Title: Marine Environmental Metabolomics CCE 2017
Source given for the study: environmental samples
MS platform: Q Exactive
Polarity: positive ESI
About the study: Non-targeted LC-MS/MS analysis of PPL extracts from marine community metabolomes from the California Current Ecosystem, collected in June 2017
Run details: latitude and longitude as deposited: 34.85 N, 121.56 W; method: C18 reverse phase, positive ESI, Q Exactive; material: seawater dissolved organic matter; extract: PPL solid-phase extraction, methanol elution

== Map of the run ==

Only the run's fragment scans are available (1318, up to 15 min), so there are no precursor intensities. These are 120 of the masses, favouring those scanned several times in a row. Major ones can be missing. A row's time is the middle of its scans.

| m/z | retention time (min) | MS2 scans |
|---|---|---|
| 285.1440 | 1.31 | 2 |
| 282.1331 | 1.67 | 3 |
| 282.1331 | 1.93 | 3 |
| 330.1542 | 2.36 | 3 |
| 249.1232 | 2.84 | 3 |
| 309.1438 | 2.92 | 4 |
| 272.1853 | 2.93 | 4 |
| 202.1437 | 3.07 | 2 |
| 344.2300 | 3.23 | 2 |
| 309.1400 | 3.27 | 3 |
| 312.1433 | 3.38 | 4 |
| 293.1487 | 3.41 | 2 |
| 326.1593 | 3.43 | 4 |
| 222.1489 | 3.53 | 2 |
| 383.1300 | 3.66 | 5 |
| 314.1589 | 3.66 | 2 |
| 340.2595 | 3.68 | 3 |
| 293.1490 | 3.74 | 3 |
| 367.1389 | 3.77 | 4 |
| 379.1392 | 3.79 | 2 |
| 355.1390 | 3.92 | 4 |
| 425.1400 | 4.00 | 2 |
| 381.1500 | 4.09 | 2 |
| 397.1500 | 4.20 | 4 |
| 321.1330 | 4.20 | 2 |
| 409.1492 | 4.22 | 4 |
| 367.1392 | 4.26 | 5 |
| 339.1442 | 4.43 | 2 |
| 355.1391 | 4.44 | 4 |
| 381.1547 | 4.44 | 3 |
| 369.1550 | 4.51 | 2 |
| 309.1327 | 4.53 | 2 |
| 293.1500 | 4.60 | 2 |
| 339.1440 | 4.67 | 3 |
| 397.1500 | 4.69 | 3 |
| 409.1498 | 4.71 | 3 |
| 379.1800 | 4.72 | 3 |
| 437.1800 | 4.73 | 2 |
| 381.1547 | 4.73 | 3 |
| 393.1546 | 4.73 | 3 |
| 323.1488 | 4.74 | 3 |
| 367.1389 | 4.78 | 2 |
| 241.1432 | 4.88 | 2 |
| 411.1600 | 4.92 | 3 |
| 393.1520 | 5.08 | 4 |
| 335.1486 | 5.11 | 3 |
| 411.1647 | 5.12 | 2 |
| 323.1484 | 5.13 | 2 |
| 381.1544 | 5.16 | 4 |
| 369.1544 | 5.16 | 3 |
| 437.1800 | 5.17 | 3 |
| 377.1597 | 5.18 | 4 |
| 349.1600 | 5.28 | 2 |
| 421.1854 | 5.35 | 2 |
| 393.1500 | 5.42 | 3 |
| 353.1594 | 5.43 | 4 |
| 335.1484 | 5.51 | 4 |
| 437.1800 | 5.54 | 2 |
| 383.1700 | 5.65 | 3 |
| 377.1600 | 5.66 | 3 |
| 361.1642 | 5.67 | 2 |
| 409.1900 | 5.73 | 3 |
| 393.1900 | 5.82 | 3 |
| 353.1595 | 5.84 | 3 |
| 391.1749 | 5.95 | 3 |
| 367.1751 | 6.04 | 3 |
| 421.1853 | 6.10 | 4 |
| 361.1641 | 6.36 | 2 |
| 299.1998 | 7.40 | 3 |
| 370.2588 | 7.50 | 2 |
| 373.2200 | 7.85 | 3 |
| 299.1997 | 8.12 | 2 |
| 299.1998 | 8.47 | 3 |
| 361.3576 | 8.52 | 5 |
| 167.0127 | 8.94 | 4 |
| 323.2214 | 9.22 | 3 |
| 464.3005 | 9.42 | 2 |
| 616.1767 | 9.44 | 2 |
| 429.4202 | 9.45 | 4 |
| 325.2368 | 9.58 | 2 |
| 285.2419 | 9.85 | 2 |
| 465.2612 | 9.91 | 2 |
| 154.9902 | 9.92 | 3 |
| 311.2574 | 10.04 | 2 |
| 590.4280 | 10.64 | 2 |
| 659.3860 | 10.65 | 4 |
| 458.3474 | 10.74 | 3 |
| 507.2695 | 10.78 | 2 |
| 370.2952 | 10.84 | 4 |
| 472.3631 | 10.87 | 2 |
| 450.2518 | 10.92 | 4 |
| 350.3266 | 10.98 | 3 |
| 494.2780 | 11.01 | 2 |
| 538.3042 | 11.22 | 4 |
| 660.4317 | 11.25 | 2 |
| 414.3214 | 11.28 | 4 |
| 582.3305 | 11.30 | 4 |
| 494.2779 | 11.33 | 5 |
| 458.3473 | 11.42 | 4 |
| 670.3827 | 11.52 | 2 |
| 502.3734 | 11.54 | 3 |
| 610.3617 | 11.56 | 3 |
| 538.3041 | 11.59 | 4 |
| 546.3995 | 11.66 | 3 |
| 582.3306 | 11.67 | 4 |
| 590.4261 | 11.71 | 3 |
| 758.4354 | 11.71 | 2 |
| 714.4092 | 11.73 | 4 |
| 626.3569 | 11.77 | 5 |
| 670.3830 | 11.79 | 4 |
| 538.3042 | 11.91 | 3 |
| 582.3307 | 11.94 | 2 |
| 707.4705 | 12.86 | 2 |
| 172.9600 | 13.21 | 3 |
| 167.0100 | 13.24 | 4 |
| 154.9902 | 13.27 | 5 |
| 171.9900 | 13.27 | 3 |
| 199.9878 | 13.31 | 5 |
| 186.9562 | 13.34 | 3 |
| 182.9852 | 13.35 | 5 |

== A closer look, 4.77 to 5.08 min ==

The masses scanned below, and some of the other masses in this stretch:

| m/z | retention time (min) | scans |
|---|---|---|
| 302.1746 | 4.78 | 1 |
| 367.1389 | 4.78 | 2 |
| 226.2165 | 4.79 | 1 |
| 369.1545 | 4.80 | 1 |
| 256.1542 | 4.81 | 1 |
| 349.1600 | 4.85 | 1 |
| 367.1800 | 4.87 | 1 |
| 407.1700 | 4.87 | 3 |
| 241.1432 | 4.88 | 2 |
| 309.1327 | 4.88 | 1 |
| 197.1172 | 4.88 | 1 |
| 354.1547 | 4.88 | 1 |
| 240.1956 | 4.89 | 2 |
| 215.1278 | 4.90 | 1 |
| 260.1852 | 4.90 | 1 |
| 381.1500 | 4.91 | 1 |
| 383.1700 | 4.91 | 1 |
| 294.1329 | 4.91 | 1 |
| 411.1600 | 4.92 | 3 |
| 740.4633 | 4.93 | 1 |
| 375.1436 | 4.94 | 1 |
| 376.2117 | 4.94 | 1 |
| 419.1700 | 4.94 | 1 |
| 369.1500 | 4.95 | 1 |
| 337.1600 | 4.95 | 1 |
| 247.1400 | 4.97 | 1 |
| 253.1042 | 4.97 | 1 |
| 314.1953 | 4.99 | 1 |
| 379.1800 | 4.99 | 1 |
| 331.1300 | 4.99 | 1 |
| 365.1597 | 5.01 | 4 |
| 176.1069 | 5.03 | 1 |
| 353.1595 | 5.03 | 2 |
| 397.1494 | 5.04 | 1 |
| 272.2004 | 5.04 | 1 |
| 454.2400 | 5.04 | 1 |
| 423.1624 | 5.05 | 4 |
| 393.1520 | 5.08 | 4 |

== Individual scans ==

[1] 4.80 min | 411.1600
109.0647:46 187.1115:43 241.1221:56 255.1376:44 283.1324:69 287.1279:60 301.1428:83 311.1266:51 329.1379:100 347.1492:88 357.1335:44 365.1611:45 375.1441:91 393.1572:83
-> Likely calcium adduct ion: CaC15H33NO7S+. Estimated probability 0.65.

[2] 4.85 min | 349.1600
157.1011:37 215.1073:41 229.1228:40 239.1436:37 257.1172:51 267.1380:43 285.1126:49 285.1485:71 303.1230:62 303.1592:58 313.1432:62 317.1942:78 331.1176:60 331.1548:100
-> Fragments with one fitting formula: 157.1011 C12H13+.

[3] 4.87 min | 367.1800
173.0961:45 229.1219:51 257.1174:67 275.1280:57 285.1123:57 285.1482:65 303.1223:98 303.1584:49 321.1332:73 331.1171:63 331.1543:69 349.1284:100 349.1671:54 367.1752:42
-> Likely calcium adduct ion: CaC18H31O5+. Estimated probability 0.52.

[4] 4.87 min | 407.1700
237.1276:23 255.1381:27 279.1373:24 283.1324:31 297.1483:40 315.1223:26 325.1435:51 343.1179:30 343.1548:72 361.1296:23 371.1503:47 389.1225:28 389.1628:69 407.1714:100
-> Likely formula C21H26O8 ([M+H]+, ion C21H27O8+). Estimated probability 0.86.
Annotated peaks:
m/z 237.1276 C17H17O+
m/z 255.1381 C17H19O2+
m/z 279.1373 C19H19O2+
m/z 283.1324 C18H19O3+
m/z 297.1483 C19H21O3+
m/z 315.1223 C18H19O5+ (C3H8O3 lost)
m/z 325.1435 C20H21O4+
m/z 343.1179 C19H19O6+
m/z 343.1548 C20H23O5+ (CH2O2 + H2O lost)
m/z 361.1296 C19H21O7+ (C2H6O lost)
m/z 371.1503 C21H23O6+ (2 H2O lost)
m/z 407.1714 precursor

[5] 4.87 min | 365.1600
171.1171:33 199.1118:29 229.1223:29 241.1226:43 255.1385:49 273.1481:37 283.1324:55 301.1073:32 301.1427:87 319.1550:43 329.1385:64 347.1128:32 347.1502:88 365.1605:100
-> Likely formula C19H24O7 ([M+H]+, ion C19H25O7+). Estimated probability 0.90.
Annotated peaks:
m/z 171.1171 C13H15+
m/z 199.1118 C14H15O+
m/z 229.1223 C15H17O2+
m/z 241.1226 C16H17O2+
m/z 255.1385 C17H19O2+
m/z 273.1481 C17H21O3+ (C2H4O4 lost)
m/z 283.1324 C18H19O3+
m/z 301.1073 C17H17O5+
m/z 301.1427 C18H21O4+ (CH2O2 + H2O lost)
m/z 319.1550 C18H23O5+ (CH2O2 lost)
m/z 329.1385 C19H21O5+ (2 H2O lost)
m/z 347.1502 C19H23O6+ (H2O lost)
m/z 365.1605 precursor

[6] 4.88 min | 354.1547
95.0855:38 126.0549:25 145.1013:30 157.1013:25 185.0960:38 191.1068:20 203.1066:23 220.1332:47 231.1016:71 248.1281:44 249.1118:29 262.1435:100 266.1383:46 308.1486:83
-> The ion is C17H24NO7+. Estimated probability 1.00.
Annotated peaks:
m/z 95.0855 C7H11+
m/z 126.0549 C6H8NO2+
m/z 145.1013 C11H13+
m/z 157.1013 C12H13+
m/z 185.0960 C13H13O+
m/z 191.1068 C12H15O2+
m/z 203.1066 C13H15O2+
m/z 220.1332 C13H18NO2+
m/z 231.1016 C14H15O3+
m/z 248.1281 C14H18NO3+
m/z 249.1118 C14H17O4+
m/z 262.1435 C15H20NO3+ (C2H4O4 lost)
m/z 266.1383 C14H20NO4+ (C3H4O3 lost)
m/z 308.1486 C16H22NO5+ (CH2O2 lost)

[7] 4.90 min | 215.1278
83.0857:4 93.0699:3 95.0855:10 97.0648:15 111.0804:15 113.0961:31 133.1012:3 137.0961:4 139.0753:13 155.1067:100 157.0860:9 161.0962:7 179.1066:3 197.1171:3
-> The ion is C11H19O4+. Estimated probability 1.00. Class: Keto acids and derivatives.
Annotated peaks:
m/z 83.0857 C6H11+
m/z 95.0855 C7H11+
m/z 97.0648 C6H9O+
m/z 111.0804 C7H11O+
m/z 113.0961 C7H13O+
m/z 139.0753 C8H11O2+ (C3H8O2 lost)
m/z 155.1067 C9H15O2+ (C2H4O2 lost)
m/z 157.0860 C8H13O3+ (C3H6O lost)
m/z 161.0962 C11H13O+ (3 H2O lost)

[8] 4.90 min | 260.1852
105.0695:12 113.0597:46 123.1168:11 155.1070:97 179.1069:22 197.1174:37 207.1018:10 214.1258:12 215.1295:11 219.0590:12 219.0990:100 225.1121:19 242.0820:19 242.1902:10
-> Ion formula probably C13H26NO4+. Estimated probability 0.64.
Annotated peaks:
m/z 105.0695 C8H9+
m/z 113.0597 C6H9O2+
m/z 123.1168 C9H15+
m/z 155.1070 C9H15O2+
m/z 179.1069 C11H15O2+
m/z 197.1174 C11H17O3+

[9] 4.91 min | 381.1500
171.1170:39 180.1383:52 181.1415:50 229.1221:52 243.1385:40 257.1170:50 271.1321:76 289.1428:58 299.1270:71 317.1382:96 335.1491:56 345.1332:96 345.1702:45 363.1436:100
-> Fragments with one fitting formula: 171.1170 C13H15+.

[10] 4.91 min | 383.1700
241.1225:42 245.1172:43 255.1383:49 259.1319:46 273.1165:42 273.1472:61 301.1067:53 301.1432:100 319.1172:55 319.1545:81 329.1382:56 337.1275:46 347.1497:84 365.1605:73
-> Likely formula C19H26O8 ([M+H]+, ion C19H27O8+). Estimated probability 0.93.
Annotated peaks:
m/z 241.1225 C16H17O2+
m/z 245.1172 C15H17O3+
m/z 255.1383 C17H19O2+
m/z 259.1319 C16H19O3+
m/z 301.1067 C17H17O5+
m/z 301.1432 C18H21O4+
m/z 319.1172 C17H19O6+
m/z 319.1545 C18H23O5+ (CH2O2 + H2O lost)
m/z 329.1382 C19H21O5+ (3 H2O lost)
m/z 337.1275 C17H21O7+ (C2H6O lost)
m/z 347.1497 C19H23O6+ (2 H2O lost)
m/z 365.1605 C19H25O7+ (H2O lost)

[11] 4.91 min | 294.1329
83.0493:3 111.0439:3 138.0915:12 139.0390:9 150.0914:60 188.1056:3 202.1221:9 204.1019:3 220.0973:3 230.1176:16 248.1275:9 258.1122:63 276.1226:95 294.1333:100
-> Likely formula C15H19NO5 ([M+H]+, ion C15H20NO5+). Estimated probability 0.84.
Annotated peaks:
m/z 138.0915 C8H12NO+
m/z 139.0390 C7H7O3+
m/z 150.0914 C9H12NO+
m/z 202.1221 C13H16NO+ (C2H4O4 lost)
m/z 230.1176 C14H16NO2+ (CH2O2 + H2O lost)
m/z 248.1275 C14H18NO3+ (CH2O2 lost)
m/z 258.1122 C15H16NO3+ (2 H2O lost)
m/z 276.1226 C15H18NO4+ (H2O lost)
m/z 294.1333 precursor

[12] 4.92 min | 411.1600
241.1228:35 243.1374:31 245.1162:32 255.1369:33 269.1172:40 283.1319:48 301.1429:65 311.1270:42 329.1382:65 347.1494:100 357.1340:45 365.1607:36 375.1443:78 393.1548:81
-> Likely metal adduct ion. Estimated probability 0.66.

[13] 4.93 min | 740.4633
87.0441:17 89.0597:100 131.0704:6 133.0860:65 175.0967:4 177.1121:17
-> Likely HO-PEG16-OH, OCCOCCOCCOCCOCCOCCOCCOCCOCCOCCOCCOCCOCCOCCOCCOCCO (C32H66O17, [M+NH4]+). Estimated probability 0.84. Class: Organooxygen compounds.
Annotated peaks:
m/z 87.0441 C4H7O2+
m/z 89.0597 C4H9O2+ from *CCOCCO
m/z 131.0704 C6H11O3+
m/z 133.0860 C6H13O3+ from *CCOCCOCCO
m/z 175.0967 C8H15O4+
m/z 177.1121 C8H17O4+ from *CCOCCOCCOCCO
Chance of each structure for C32H66O17 [M+NH4]+:
HO-PEG16-OH, OCCOCCOCCOCCOCCOCCOCCOCCOCCOCCOCCOCCOCCOCCOCCOCCO (0.84)
none of these (0.16)

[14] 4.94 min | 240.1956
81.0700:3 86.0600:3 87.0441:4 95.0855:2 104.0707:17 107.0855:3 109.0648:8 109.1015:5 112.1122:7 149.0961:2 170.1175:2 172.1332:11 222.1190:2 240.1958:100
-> Likely formula C14H25NO2 ([M+H]+, ion C14H26NO2+). Estimated probability 0.84.
Annotated peaks:
m/z 81.0700 C6H9+
m/z 86.0600 C4H8NO+
m/z 87.0441 C4H7O2+
m/z 95.0855 C7H11+
m/z 104.0707 C4H10NO2+
m/z 107.0855 C8H11+
m/z 109.0648 C7H9O+
m/z 109.1015 C8H13+
m/z 112.1122 C7H14N+
m/z 170.1175 C9H16NO2+ (C5H10 lost)
m/z 172.1332 C9H18NO2+ (C5H8 lost)
m/z 240.1958 precursor
Chance of each structure for C14H25NO2 [M+H]+:
CC(C)=CCN(CC=C(C)C)CCCC(=O)O (in silico) (0.11)
none of these (0.89)

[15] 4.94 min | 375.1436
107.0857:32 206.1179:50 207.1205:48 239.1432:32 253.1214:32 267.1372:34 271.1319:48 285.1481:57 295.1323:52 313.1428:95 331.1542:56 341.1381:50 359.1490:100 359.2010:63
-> The ion is C20H23O7+. This ion alone may not settle the call. Estimated probability 0.96.
Annotated peaks:
m/z 107.0857 C8H11+
m/z 239.1432 C17H19O+
m/z 253.1214 C17H17O2+
m/z 267.1372 C18H19O2+
m/z 271.1319 C17H19O3+
m/z 285.1481 C18H21O3+ (C2H2O4 lost)
m/z 295.1323 C19H19O3+ (CH4O4 lost)
m/z 313.1428 C19H21O4+ (CH2O3 lost)
m/z 331.1542 C19H23O5+ (CO2 lost)

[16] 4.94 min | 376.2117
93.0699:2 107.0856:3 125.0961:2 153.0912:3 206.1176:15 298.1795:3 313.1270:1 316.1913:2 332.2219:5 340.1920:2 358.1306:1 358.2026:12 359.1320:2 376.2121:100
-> The ion is C21H30NO5+. Estimated probability 1.00.
Annotated peaks:
m/z 93.0699 C7H9+
m/z 107.0856 C8H11+
m/z 125.0961 C8H13O+
m/z 153.0912 C9H13O2+
m/z 206.1176 C12H16NO2+
m/z 298.1795 C19H24NO2+ (C2H6O3 lost)
m/z 316.1913 C19H26NO3+ (C2H4O2 lost)
m/z 332.2219 C20H30NO3+ (CO2 lost)
m/z 340.1920 C21H26NO3+ (2 H2O lost)
m/z 358.2026 C21H28NO4+ (H2O lost)
m/z 376.2121 precursor

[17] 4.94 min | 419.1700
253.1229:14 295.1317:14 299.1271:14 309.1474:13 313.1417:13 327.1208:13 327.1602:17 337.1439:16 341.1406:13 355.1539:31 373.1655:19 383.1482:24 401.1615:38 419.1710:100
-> The ion is C22H27O8+. Estimated probability 0.99.
Annotated peaks:
m/z 253.1229 C17H17O2+
m/z 295.1317 C19H19O3+
m/z 299.1271 C18H19O4+
m/z 309.1474 C20H21O3+
m/z 327.1602 C20H23O4+ (C2H4O4 lost)
m/z 337.1439 C21H21O4+
m/z 355.1539 C21H23O5+ (CH2O2 + H2O lost)
m/z 373.1655 C21H25O6+ (CH2O2 lost)
m/z 383.1482 C22H23O6+ (2 H2O lost)
m/z 419.1710 precursor

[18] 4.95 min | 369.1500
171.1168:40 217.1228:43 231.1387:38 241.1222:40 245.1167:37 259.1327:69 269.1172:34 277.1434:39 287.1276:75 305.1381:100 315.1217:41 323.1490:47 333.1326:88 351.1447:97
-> Fragments with one fitting formula: 171.1168 C13H15+.

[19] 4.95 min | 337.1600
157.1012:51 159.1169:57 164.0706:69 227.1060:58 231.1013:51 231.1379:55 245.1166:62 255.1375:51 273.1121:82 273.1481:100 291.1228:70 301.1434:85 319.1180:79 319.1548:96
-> Likely calcium adduct ion: CaC13H31NO4S+. Estimated probability 0.70.

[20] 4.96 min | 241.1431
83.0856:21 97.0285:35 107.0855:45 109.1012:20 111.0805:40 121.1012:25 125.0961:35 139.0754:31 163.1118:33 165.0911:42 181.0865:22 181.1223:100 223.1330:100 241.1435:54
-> Likely formula C13H20O4 ([M+H]+, ion C13H21O4+). Estimated probability 0.95.
Annotated peaks:
m/z 83.0856 C6H11+
m/z 97.0285 C5H5O2+
m/z 107.0855 C8H11+
m/z 109.1012 C8H13+
m/z 111.0805 C7H11O+
m/z 121.1012 C9H13+
m/z 125.0961 C8H13O+
m/z 139.0754 C8H11O2+
m/z 163.1118 C11H15O+ (C2H6O3 lost)
m/z 165.0911 C10H13O2+ (C3H8O2 lost)
m/z 181.0865 C10H13O3+ (C3H8O lost)
m/z 181.1223 C11H17O2+ (C2H4O2 lost)
m/z 223.1330 C13H19O3+ (H2O lost)
m/z 241.1435 precursor

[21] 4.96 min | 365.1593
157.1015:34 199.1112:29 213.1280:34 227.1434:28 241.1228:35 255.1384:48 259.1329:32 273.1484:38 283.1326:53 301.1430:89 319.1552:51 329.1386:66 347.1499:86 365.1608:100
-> The ion is C19H25O7+. Estimated probability 1.00.
Annotated peaks:
m/z 157.1015 C12H13+
m/z 199.1112 C14H15O+
m/z 213.1280 C15H17O+
m/z 227.1434 C16H19O+
m/z 241.1228 C16H17O2+
m/z 255.1384 C17H19O2+
m/z 259.1329 C16H19O3+
m/z 273.1484 C17H21O3+ (C2H4O4 lost)
m/z 283.1326 C18H19O3+
m/z 301.1430 C18H21O4+ (CH2O2 + H2O lost)
m/z 319.1552 C18H23O5+ (CH2O2 lost)
m/z 329.1386 C19H21O5+ (2 H2O lost)
m/z 347.1499 C19H23O6+ (H2O lost)
m/z 365.1608 precursor

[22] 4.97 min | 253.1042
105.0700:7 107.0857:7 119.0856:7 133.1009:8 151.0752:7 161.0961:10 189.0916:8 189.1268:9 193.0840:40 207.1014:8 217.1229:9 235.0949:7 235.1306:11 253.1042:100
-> Likely formula C11H18O5 ([M+Na]+, ion C11H18NaO5+). Estimated probability 0.81.
Annotated peaks:
m/z 105.0700 C8H9+
m/z 107.0857 C8H11+
m/z 119.0856 C9H11+
m/z 133.1009 C10H13+
m/z 151.0752 C9H11O2+
m/z 161.0961 C11H13O+
m/z 193.0840 C9H14NaO3+ (C2H4O2 lost)
m/z 235.0949 C11H16NaO4+ (H2O lost)
m/z 253.1042 precursor

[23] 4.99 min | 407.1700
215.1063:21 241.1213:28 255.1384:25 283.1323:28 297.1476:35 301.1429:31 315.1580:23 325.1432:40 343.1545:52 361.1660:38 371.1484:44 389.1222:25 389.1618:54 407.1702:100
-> Likely formula C21H26O8 ([M+H]+, ion C21H27O8+). Estimated probability 0.86.
Annotated peaks:
m/z 215.1063 C14H15O2+
m/z 255.1384 C17H19O2+
m/z 283.1323 C18H19O3+
m/z 297.1476 C19H21O3+
m/z 301.1429 C18H21O4+
m/z 315.1580 C19H23O4+ (C2H4O4 lost)
m/z 325.1432 C20H21O4+
m/z 343.1545 C20H23O5+ (CH2O2 + H2O lost)
m/z 361.1660 C20H25O6+ (CH2O2 lost)
m/z 371.1484 C21H23O6+ (2 H2O lost)
m/z 407.1702 precursor

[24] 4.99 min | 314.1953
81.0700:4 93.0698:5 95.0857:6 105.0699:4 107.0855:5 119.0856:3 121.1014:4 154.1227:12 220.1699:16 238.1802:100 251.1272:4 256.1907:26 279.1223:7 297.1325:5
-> Ion C16H28NO5+; neutral C16H27NO5, RDBE 4; structure open.
Annotated peaks:
m/z 81.0700 C6H9+
m/z 93.0698 C7H9+
m/z 95.0857 C7H11+
m/z 107.0855 C8H11+
m/z 121.1014 C9H13+
m/z 154.1227 C9H16NO+
m/z 220.1699 C14H22NO+ (C2H6O4 lost)
m/z 238.1802 C14H24NO2+ (C2H4O3 lost)
m/z 256.1907 C14H26NO3+ (C2H2O2 lost)

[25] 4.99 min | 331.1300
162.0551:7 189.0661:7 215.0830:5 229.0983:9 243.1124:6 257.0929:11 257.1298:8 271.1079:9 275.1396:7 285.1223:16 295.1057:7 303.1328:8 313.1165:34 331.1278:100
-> The ion is C17H19N2O5+. Estimated probability 0.99.
Annotated peaks:
m/z 162.0551 C9H8NO2+
m/z 189.0661 C10H9N2O2+
m/z 243.1124 C14H15N2O2+ (C3H4O3 lost)
m/z 257.0929 C14H13N2O3+ (C3H6O2 lost)
m/z 271.1079 C15H15N2O3+ (C2H4O2 lost)
m/z 275.1396 C15H19N2O3+ (C2O2 lost)
m/z 285.1223 C16H17N2O3+ (CH2O2 lost)
m/z 303.1328 C16H19N2O4+ (CO lost)
m/z 331.1278 precursor

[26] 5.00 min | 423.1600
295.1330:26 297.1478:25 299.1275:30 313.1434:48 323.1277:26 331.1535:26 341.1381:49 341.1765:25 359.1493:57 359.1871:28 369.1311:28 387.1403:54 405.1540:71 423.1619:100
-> Likely calcium adduct ion: CaC16H33NO7S+. A better scan would help confirm this. Estimated probability 0.80.

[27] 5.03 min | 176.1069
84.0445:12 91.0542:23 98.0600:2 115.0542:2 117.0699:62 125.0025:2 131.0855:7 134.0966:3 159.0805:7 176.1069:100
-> The ion is C11H14NO+. Estimated probability 1.00.
Annotated peaks:
m/z 84.0445 C4H6NO+ (C7H8 lost)
m/z 91.0542 C7H7+ (C4H7NO lost)
m/z 117.0699 C9H9+ (C2H5NO lost)
m/z 131.0855 C10H11+ (CH3NO lost)
m/z 134.0966 C9H12N+ (C2H2O lost)
m/z 159.0805 C11H11O+ (NH3 lost)
m/z 176.1069 precursor

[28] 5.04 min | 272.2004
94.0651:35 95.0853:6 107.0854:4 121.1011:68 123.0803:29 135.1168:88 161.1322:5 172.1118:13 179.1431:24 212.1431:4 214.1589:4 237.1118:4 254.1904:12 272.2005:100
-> The ion is C18H26NO+. Estimated probability 0.99.
Annotated peaks:
m/z 94.0651 C6H8N+
m/z 95.0853 C7H11+
m/z 107.0854 C8H11+
m/z 121.1011 C9H13+
m/z 123.0803 C8H11O+
m/z 135.1168 C10H15+
m/z 161.1322 C12H17+
m/z 172.1118 C12H14N+
m/z 179.1431 C12H19O+ (C6H7N lost)
m/z 212.1431 C15H18N+ (C3H8O lost)
m/z 214.1589 C15H20N+ (C3H6O lost)
m/z 254.1904 C18H24N+ (H2O lost)
m/z 272.2005 precursor

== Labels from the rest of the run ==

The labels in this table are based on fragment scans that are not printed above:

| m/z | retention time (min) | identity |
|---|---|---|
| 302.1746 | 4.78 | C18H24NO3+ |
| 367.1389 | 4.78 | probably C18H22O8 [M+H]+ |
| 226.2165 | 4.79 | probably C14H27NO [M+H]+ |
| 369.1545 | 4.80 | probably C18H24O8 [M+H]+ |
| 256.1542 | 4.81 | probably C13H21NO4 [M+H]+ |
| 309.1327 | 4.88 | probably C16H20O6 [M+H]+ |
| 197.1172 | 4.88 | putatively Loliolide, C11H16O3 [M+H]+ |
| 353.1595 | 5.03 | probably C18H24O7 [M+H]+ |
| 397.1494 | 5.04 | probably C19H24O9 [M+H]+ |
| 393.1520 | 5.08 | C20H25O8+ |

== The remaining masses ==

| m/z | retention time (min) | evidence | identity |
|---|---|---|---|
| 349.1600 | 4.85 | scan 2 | unknown |
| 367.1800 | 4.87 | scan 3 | probably a calcium adduct ion |
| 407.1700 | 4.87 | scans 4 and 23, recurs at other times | probably C21H26O8 [M+H]+ (perhaps background, or a peak's tail) |
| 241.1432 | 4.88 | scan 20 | probably C13H20O4 [M+H]+ |
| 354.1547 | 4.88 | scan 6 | C17H24NO7+ |
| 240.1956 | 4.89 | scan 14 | probably C14H25NO2 [M+H]+ |
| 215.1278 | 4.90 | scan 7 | C11H19O4+ |
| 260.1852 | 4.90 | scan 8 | tentatively C13H26NO4+ |
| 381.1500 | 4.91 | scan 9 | unknown |
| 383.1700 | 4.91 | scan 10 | probably C19H26O8 [M+H]+ |
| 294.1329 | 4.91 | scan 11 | probably C15H19NO5 [M+H]+ |
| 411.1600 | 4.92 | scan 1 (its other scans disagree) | probably a calcium adduct ion |
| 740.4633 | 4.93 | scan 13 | likely HO-PEG16-OH, C32H66O17 [M+NH4]+, usually a lab contaminant |
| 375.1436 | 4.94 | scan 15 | probably C20H23O7+ |
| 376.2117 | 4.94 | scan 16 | C21H30NO5+ |
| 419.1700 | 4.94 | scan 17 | C22H27O8+ |
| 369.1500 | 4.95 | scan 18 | unknown |
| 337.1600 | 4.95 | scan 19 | probably a calcium adduct ion |
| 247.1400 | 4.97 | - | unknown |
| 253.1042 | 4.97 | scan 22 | probably C11H18O5 [M+Na]+ |
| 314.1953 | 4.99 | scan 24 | C16H28NO5+ |
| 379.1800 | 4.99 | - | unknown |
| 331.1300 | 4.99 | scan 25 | C17H19N2O5+ |
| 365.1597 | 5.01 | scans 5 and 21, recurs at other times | probably C19H24O7 [M+H]+ (perhaps background, or a peak's tail) |
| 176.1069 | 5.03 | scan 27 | C11H14NO+ |
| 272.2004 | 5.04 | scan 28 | C18H26NO+ |
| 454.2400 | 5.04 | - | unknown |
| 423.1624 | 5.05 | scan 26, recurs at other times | probably a calcium adduct ion (perhaps background, or a peak's tail) |